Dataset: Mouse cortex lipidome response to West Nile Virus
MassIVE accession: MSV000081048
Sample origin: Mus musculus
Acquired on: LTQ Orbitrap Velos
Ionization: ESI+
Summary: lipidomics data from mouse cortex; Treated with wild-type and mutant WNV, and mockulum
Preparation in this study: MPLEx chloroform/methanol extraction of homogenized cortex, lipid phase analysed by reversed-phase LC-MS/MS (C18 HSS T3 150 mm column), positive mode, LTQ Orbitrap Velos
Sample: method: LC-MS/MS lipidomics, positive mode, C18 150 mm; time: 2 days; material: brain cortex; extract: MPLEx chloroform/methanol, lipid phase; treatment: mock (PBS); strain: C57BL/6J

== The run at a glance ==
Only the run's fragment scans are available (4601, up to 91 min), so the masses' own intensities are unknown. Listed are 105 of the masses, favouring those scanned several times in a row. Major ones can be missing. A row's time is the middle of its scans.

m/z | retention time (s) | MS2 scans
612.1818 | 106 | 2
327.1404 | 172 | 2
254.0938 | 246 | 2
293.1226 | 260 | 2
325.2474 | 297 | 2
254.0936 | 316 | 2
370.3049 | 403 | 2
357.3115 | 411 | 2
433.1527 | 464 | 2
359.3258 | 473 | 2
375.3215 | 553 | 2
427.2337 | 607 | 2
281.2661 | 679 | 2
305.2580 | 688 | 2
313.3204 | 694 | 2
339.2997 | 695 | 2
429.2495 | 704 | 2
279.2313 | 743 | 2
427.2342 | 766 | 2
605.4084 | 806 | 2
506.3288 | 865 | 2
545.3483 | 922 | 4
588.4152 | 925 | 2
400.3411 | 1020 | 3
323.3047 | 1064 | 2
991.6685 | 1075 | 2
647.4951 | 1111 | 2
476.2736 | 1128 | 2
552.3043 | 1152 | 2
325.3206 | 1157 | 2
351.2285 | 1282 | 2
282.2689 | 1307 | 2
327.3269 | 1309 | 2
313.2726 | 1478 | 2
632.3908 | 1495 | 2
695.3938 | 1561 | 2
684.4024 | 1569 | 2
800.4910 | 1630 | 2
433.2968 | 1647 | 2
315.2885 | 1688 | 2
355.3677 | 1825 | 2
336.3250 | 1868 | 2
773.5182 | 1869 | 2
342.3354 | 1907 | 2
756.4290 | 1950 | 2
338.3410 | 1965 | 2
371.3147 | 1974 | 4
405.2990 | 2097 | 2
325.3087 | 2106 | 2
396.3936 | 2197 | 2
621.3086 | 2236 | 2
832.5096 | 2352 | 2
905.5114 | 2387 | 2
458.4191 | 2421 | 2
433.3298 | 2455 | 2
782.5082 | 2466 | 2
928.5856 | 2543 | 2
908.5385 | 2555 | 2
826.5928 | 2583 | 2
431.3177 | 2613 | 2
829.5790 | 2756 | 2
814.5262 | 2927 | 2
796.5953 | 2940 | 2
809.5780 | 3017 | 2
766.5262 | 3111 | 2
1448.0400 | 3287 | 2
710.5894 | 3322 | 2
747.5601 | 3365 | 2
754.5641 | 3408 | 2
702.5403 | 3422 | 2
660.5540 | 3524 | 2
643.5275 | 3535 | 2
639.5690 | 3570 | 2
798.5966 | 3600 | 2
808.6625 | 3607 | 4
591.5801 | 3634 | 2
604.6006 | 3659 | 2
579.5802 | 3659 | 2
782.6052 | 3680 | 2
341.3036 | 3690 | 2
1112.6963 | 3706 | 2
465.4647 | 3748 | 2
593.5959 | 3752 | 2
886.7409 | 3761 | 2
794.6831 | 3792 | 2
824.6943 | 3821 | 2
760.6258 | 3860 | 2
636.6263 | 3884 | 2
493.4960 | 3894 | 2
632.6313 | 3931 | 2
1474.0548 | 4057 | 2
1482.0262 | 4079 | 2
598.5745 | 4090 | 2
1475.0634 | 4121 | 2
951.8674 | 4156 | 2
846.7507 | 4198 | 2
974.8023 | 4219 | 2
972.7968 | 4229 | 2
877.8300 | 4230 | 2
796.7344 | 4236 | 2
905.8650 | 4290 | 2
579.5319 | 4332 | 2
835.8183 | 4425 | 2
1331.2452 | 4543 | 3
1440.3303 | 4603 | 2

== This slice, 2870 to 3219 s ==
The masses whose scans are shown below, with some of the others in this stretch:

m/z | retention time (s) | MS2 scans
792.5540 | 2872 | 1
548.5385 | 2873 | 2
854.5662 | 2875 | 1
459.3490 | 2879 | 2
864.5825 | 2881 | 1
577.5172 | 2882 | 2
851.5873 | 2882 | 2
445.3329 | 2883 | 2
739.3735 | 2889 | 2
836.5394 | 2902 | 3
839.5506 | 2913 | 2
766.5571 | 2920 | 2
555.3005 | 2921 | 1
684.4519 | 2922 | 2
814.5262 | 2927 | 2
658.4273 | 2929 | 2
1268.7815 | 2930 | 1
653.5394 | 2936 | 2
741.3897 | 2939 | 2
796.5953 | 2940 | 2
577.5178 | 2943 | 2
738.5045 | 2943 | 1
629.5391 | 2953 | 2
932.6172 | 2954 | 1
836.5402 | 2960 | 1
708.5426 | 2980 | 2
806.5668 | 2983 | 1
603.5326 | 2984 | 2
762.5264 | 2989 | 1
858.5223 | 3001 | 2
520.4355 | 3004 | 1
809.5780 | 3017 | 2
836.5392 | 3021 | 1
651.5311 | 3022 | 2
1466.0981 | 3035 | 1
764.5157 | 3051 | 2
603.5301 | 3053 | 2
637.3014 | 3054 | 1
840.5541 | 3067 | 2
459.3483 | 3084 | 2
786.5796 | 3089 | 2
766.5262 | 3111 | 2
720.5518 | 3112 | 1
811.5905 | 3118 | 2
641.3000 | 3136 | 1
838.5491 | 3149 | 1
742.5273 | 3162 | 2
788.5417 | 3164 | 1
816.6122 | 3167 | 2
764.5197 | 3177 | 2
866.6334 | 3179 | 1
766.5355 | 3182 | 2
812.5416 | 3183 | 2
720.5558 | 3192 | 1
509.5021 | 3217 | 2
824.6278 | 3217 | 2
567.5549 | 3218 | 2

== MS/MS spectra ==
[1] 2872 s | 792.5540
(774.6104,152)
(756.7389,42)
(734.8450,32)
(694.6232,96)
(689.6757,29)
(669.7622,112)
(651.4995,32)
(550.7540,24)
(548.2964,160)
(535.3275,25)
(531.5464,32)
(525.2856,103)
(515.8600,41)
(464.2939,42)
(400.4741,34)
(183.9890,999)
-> Tentative composition C45H79NO8P+. This scan alone may not settle the call.

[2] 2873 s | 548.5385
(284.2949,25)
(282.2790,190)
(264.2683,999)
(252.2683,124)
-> Level 3: Cer 18:1;O2/18:0 | C36H71NO3 | [M+H-H2O]+.
Peaks: 282.2790 C18H36NO+; 264.2683 C18H34N+; 252.2683 C17H34N+

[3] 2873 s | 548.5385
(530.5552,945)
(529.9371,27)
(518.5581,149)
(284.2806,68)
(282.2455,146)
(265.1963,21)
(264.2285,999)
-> Ion formula C36H70NO2+; adduct and structure open. This scan alone may not settle the call. Some main peaks are unassigned, so the spectrum may be mixed.

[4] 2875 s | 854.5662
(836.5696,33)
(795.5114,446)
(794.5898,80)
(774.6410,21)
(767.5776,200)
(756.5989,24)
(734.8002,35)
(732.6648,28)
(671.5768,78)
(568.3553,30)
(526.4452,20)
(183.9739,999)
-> Tentative composition C50H81NO8P+. This scan alone may not settle the call.

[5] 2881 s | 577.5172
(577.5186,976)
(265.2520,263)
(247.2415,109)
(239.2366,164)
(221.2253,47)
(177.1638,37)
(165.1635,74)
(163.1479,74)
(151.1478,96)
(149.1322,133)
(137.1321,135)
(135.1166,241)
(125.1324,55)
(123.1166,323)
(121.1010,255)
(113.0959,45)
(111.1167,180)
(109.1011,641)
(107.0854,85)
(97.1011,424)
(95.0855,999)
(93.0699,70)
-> Ion formula C37H69O4+; adduct and structure open. Confidence 1.00. Class: Glycerolipids.
Peaks: 577.5186 C37H69O4+ (precursor); 265.2520 C18H33O+; 247.2415 C18H31+; 239.2366 C16H31O+; 221.2253 C16H29+; 165.1635 C12H21+; 163.1479 C12H19+; 151.1478 C11H19+; 149.1322 C11H17+; 137.1321 C10H17+; 135.1166 C10H15+; 125.1324 C9H17+; 123.1166 C9H15+; 121.1010 C9H13+; 113.0959 C7H13O+; 111.1167 C8H15+; 109.1011 C8H13+; 107.0854 C8H11+; 97.1011 C7H13+; 95.0855 C7H11+; 93.0699 C7H9+

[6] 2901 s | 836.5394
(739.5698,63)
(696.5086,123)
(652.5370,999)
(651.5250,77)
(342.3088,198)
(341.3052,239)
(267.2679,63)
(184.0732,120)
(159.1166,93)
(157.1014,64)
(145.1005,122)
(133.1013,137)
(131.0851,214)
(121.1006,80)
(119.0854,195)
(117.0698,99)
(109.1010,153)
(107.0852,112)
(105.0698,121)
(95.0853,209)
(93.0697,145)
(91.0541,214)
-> Ion formula C46H79NO10P+; adduct and structure open. Confidence 0.97.
Peaks: 696.5086 C43H71NO4P+; 341.3052 C21H41O3+; 267.2679 C18H35O+; 184.0732 C5H15NO4P+; 159.1166 C12H15+; 157.1014 C12H13+; 145.1005 C11H13+; 133.1013 C10H13+; 131.0851 C10H11+; 121.1006 C9H13+; 119.0854 C9H11+; 117.0698 C9H9+; 109.1010 C8H13+; 107.0852 C8H11+; 105.0698 C8H9+; 95.0853 C7H11+; 93.0697 C7H9+; 91.0541 C7H7+

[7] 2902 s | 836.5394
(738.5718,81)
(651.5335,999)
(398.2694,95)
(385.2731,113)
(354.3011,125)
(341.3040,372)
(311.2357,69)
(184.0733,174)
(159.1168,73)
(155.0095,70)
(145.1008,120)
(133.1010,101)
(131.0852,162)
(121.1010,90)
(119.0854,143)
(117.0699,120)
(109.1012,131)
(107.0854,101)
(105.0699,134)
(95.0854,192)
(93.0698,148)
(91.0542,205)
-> phosphatidylserine; PS 40:6; C46H78NO10P; [M+H]+. Only the total of carbons and double bonds is known.
Peaks: 398.2694 C25H36NO3+; 385.2731 C25H37O3+; 354.3011 C21H40NO3+; 341.3040 C21H41O3+; 311.2357 C22H31O+; 159.1168 C12H15+; 155.0095 C3H8O5P+; 145.1008 C11H13+; 133.1010 C10H13+; 131.0852 C10H11+; 121.1010 C9H13+; 119.0854 C9H11+; 117.0699 C9H9+; 109.1012 C8H13+; 107.0854 C8H11+; 105.0699 C8H9+; 95.0854 C7H11+; 93.0698 C7H9+; 91.0542 C7H7+

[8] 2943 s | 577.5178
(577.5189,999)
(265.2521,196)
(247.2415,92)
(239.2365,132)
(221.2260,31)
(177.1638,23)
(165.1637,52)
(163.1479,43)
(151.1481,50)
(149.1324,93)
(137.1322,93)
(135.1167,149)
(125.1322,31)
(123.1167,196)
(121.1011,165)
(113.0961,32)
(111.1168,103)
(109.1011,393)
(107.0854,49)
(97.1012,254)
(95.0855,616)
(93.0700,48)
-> Ion formula C37H69O4+; adduct and structure open. Confidence 1.00.
Peaks: 577.5189 C37H69O4+ (precursor); 265.2521 C18H33O+; 247.2415 C18H31+; 239.2365 C16H31O+; 221.2260 C16H29+; 165.1637 C12H21+; 163.1479 C12H19+; 151.1481 C11H19+; 149.1324 C11H17+; 137.1322 C10H17+; 135.1167 C10H15+; 125.1322 C9H17+; 123.1167 C9H15+; 121.1011 C9H13+; 113.0961 C7H13O+; 111.1168 C8H15+; 109.1011 C8H13+; 107.0854 C8H11+; 97.1012 C7H13+; 95.0855 C7H11+; 93.0700 C7H9+

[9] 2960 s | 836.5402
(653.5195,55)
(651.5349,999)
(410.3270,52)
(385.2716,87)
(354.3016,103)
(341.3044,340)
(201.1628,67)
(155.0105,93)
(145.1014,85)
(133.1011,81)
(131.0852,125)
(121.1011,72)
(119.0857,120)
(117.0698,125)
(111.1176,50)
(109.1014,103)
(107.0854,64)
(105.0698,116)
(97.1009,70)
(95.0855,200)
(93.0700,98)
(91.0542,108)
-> Level 3: PS 40:6 | C46H78NO10P | [M+H]+. Only the total of carbons and double bonds is known.
Peaks: 651.5349 C43H71O4+; 410.3270 C24H44NO4+; 341.3044 C21H41O3+; 201.1628 C15H21+; 155.0105 C3H8O5P+; 145.1014 C11H13+; 133.1011 C10H13+; 131.0852 C10H11+; 121.1011 C9H13+; 119.0857 C9H11+; 117.0698 C9H9+; 111.1176 C8H15+; 109.1014 C8H13+; 107.0854 C8H11+; 105.0698 C8H9+; 97.1009 C7H13+; 95.0855 C7H11+; 93.0700 C7H9+; 91.0542 C7H7+

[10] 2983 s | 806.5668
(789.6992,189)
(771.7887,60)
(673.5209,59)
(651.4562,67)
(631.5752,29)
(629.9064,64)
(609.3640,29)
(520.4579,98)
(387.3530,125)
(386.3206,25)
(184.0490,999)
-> Tentative composition C46H81NO8P+. Confidence 0.72.
Peaks: 673.5209 C45H69O4+

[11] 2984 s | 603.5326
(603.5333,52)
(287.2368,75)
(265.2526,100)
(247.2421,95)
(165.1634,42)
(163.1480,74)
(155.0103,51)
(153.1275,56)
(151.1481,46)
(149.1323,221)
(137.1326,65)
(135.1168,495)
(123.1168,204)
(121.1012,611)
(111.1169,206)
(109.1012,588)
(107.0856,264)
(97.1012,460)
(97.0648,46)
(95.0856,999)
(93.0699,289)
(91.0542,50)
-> Ion C39H71O4+, likely [M+H-H2O]+ of C39H72O5; structure open. Confidence 0.95. Class: Glycerolipids.
Peaks: 603.5333 C39H71O4+ (precursor); 287.2368 C20H31O+; 265.2526 C18H33O+; 247.2421 C18H31+; 165.1634 C12H21+; 163.1480 C12H19+; 153.1275 C10H17O+; 151.1481 C11H19+; 149.1323 C11H17+; 137.1326 C10H17+; 135.1168 C10H15+; 123.1168 C9H15+; 121.1012 C9H13+; 111.1169 C8H15+; 109.1012 C8H13+; 107.0856 C8H11+; 97.1012 C7H13+; 97.0648 C6H9O+; 95.0856 C7H11+; 93.0699 C7H9+; 91.0542 C7H7+

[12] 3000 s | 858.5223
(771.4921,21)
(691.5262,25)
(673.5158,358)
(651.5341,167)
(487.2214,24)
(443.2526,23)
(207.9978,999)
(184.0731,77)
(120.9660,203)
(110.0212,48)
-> Ion C46H78NNaO10P+, likely [M+Na]+ of C46H78NO10P; structure open. Confidence 0.98. Class: Glycerophospholipids.
Peaks: 207.9978 C3H8NNaO6P+; 110.0212 C3H5NNaO2+

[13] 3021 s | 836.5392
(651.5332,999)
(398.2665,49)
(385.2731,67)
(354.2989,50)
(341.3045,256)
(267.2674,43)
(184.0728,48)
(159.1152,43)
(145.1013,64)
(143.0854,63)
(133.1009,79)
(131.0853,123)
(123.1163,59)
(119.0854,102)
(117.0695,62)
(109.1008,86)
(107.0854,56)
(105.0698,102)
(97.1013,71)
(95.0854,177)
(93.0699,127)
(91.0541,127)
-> Lipid: PS 40:6 (C46H78NO10P, [M+H]+).
Peaks: 398.2665 C18H41NO6P+; 385.2731 C25H37O3+; 354.2989 C21H40NO3+; 341.3045 C21H41O3+; 267.2674 C18H35O+; 145.1013 C11H13+; 143.0854 C11H11+; 133.1009 C10H13+; 131.0853 C10H11+; 123.1163 C9H15+; 119.0854 C9H11+; 117.0695 C9H9+; 109.1008 C8H13+; 107.0854 C8H11+; 105.0698 C8H9+; 97.1013 C7H13+; 95.0854 C7H11+; 93.0699 C7H9+; 91.0541 C7H7+

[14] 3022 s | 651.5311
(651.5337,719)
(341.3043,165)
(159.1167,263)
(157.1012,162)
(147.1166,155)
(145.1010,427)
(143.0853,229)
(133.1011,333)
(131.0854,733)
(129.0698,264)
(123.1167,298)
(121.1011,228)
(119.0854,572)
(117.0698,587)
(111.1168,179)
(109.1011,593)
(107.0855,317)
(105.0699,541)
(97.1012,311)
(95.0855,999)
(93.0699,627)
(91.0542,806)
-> Ion formula C43H71O4+; adduct and structure open. Confidence 0.97.
Peaks: 651.5337 C43H71O4+ (precursor); 341.3043 C21H41O3+; 159.1167 C12H15+; 157.1012 C12H13+; 147.1166 C11H15+; 145.1010 C11H13+; 143.0853 C11H11+; 133.1011 C10H13+; 131.0854 C10H11+; 129.0698 C10H9+; 123.1167 C9H15+; 121.1011 C9H13+; 119.0854 C9H11+; 117.0698 C9H9+; 111.1168 C8H15+; 109.1011 C8H13+; 107.0855 C8H11+; 105.0699 C8H9+; 97.1012 C7H13+; 95.0855 C7H11+; 93.0699 C7H9+; 91.0542 C7H7+

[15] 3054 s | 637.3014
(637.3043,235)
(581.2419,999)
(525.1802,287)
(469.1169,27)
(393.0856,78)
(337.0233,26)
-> Tentative composition C33H51O8P2+. This scan alone may not settle the call. Confidence 0.64.
Structure candidates for C33H50O8P2 [M+H]+, most likely first: CC(C)(C)c1ccc(OP2(=O)OCC3(CO2)COP(=O)(Oc2ccc(C(C)(C)C)cc2C(C)(C)C)OC3)c(C(C)(C)C)c1 0.34; not listed 0.66
Peaks: 637.3043 C33H51O8P2+ (precursor); 581.2419 C29H43O8P2+; 525.1802 C25H35O8P2+; 393.0856 C15H23O8P2+

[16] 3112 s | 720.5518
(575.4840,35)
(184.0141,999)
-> Tentative composition C39H79NO8P+. This scan alone may not settle the call.

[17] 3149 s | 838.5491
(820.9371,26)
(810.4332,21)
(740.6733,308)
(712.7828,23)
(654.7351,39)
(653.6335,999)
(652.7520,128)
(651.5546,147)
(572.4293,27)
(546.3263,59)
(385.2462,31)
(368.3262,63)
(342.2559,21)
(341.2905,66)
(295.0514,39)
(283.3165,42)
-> Tentative composition C46H79NO10P+. What was isolated is the M+2 isotope of that ion.

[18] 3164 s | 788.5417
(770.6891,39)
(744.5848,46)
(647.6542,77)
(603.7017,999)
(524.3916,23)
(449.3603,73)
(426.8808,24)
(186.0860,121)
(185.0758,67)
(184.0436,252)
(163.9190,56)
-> Ion formula C42H79NO10P+; adduct and structure open. This scan alone may not settle the call.

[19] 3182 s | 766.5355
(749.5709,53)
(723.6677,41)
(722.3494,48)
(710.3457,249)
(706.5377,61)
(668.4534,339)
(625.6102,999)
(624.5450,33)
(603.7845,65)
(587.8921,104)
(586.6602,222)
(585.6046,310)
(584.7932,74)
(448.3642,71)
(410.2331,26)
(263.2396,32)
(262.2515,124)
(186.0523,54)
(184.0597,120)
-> Tentative composition C43H77NO8P+.

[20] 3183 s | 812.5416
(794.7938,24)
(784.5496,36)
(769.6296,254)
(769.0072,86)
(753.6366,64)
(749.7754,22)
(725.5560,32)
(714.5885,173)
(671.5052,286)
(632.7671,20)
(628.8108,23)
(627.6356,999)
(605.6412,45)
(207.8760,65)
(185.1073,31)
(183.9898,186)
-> Ion formula C44H79NO10P+; adduct and structure open. This scan alone may not settle the call. Some main peaks are unassigned, so the spectrum may be mixed.

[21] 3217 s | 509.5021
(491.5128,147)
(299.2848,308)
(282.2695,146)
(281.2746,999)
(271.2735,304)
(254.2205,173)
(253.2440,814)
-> Ion formula C32H65N2O2+; adduct and structure open. This scan alone may not settle the call. Some main peaks are unassigned, so the spectrum may be mixed.

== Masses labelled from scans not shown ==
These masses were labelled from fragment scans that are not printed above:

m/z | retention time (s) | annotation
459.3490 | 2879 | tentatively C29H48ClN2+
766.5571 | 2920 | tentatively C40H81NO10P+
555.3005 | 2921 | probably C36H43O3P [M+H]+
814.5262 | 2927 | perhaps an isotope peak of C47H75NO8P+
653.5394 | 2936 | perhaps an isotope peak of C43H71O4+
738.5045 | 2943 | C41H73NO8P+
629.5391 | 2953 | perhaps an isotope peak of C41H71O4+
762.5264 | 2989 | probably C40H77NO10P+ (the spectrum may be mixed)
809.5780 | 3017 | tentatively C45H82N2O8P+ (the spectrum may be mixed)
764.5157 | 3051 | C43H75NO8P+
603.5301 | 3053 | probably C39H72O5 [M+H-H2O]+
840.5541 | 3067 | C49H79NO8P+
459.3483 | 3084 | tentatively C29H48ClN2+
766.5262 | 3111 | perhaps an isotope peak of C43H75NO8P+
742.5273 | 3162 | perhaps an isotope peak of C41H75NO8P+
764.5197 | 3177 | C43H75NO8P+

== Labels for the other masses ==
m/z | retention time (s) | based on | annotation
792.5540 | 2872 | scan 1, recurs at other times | tentatively C45H79NO8P+ (perhaps background, or a peak's tail)
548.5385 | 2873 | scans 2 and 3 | Cer 18:1;O2/18:0, C36H71NO3 [M+H-H2O]+
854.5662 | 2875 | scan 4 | tentatively C50H81NO8P+
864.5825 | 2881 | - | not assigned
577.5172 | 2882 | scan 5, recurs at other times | C37H69O4+ (perhaps background, or a peak's tail)
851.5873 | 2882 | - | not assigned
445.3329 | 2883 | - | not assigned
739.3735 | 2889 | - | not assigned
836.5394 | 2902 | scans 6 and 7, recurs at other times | PS 40:6, C46H78NO10P [M+H]+ (perhaps background, or a peak's tail)
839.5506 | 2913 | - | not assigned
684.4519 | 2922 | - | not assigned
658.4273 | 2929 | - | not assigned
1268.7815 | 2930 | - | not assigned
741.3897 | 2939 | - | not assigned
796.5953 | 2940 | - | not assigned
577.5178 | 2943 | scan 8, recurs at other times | C37H69O4+ (perhaps background, or a peak's tail)
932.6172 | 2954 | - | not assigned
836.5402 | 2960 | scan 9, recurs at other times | PS 40:6, C46H78NO10P [M+H]+ (perhaps background, or a peak's tail)
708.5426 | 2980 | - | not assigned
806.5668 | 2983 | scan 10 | tentatively C46H81NO8P+
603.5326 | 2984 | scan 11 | probably C39H72O5 [M+H-H2O]+
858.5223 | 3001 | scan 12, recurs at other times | probably C46H78NO10P [M+Na]+ (perhaps background, or a peak's tail)
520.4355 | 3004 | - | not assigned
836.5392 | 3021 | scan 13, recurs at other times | PS 40:6, C46H78NO10P [M+H]+ (perhaps background, or a peak's tail)
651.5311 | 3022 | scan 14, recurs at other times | C43H71O4+ (perhaps background, or a peak's tail)
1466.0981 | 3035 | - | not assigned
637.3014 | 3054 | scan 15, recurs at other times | tentatively C33H51O8P2+ (perhaps background, or a peak's tail)
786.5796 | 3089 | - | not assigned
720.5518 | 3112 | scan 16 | tentatively C39H79NO8P+
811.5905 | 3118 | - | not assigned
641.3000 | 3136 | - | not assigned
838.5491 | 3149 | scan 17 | perhaps an isotope peak of C46H79NO10P+
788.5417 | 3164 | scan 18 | probably C42H79NO10P+
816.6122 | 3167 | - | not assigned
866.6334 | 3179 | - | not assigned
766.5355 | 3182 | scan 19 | tentatively C43H77NO8P+
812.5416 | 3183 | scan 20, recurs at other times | probably C44H79NO10P+ (the spectrum may be mixed) (perhaps background, or a peak's tail)
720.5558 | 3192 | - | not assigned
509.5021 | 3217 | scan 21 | probably C32H65N2O2+ (the spectrum may be mixed)
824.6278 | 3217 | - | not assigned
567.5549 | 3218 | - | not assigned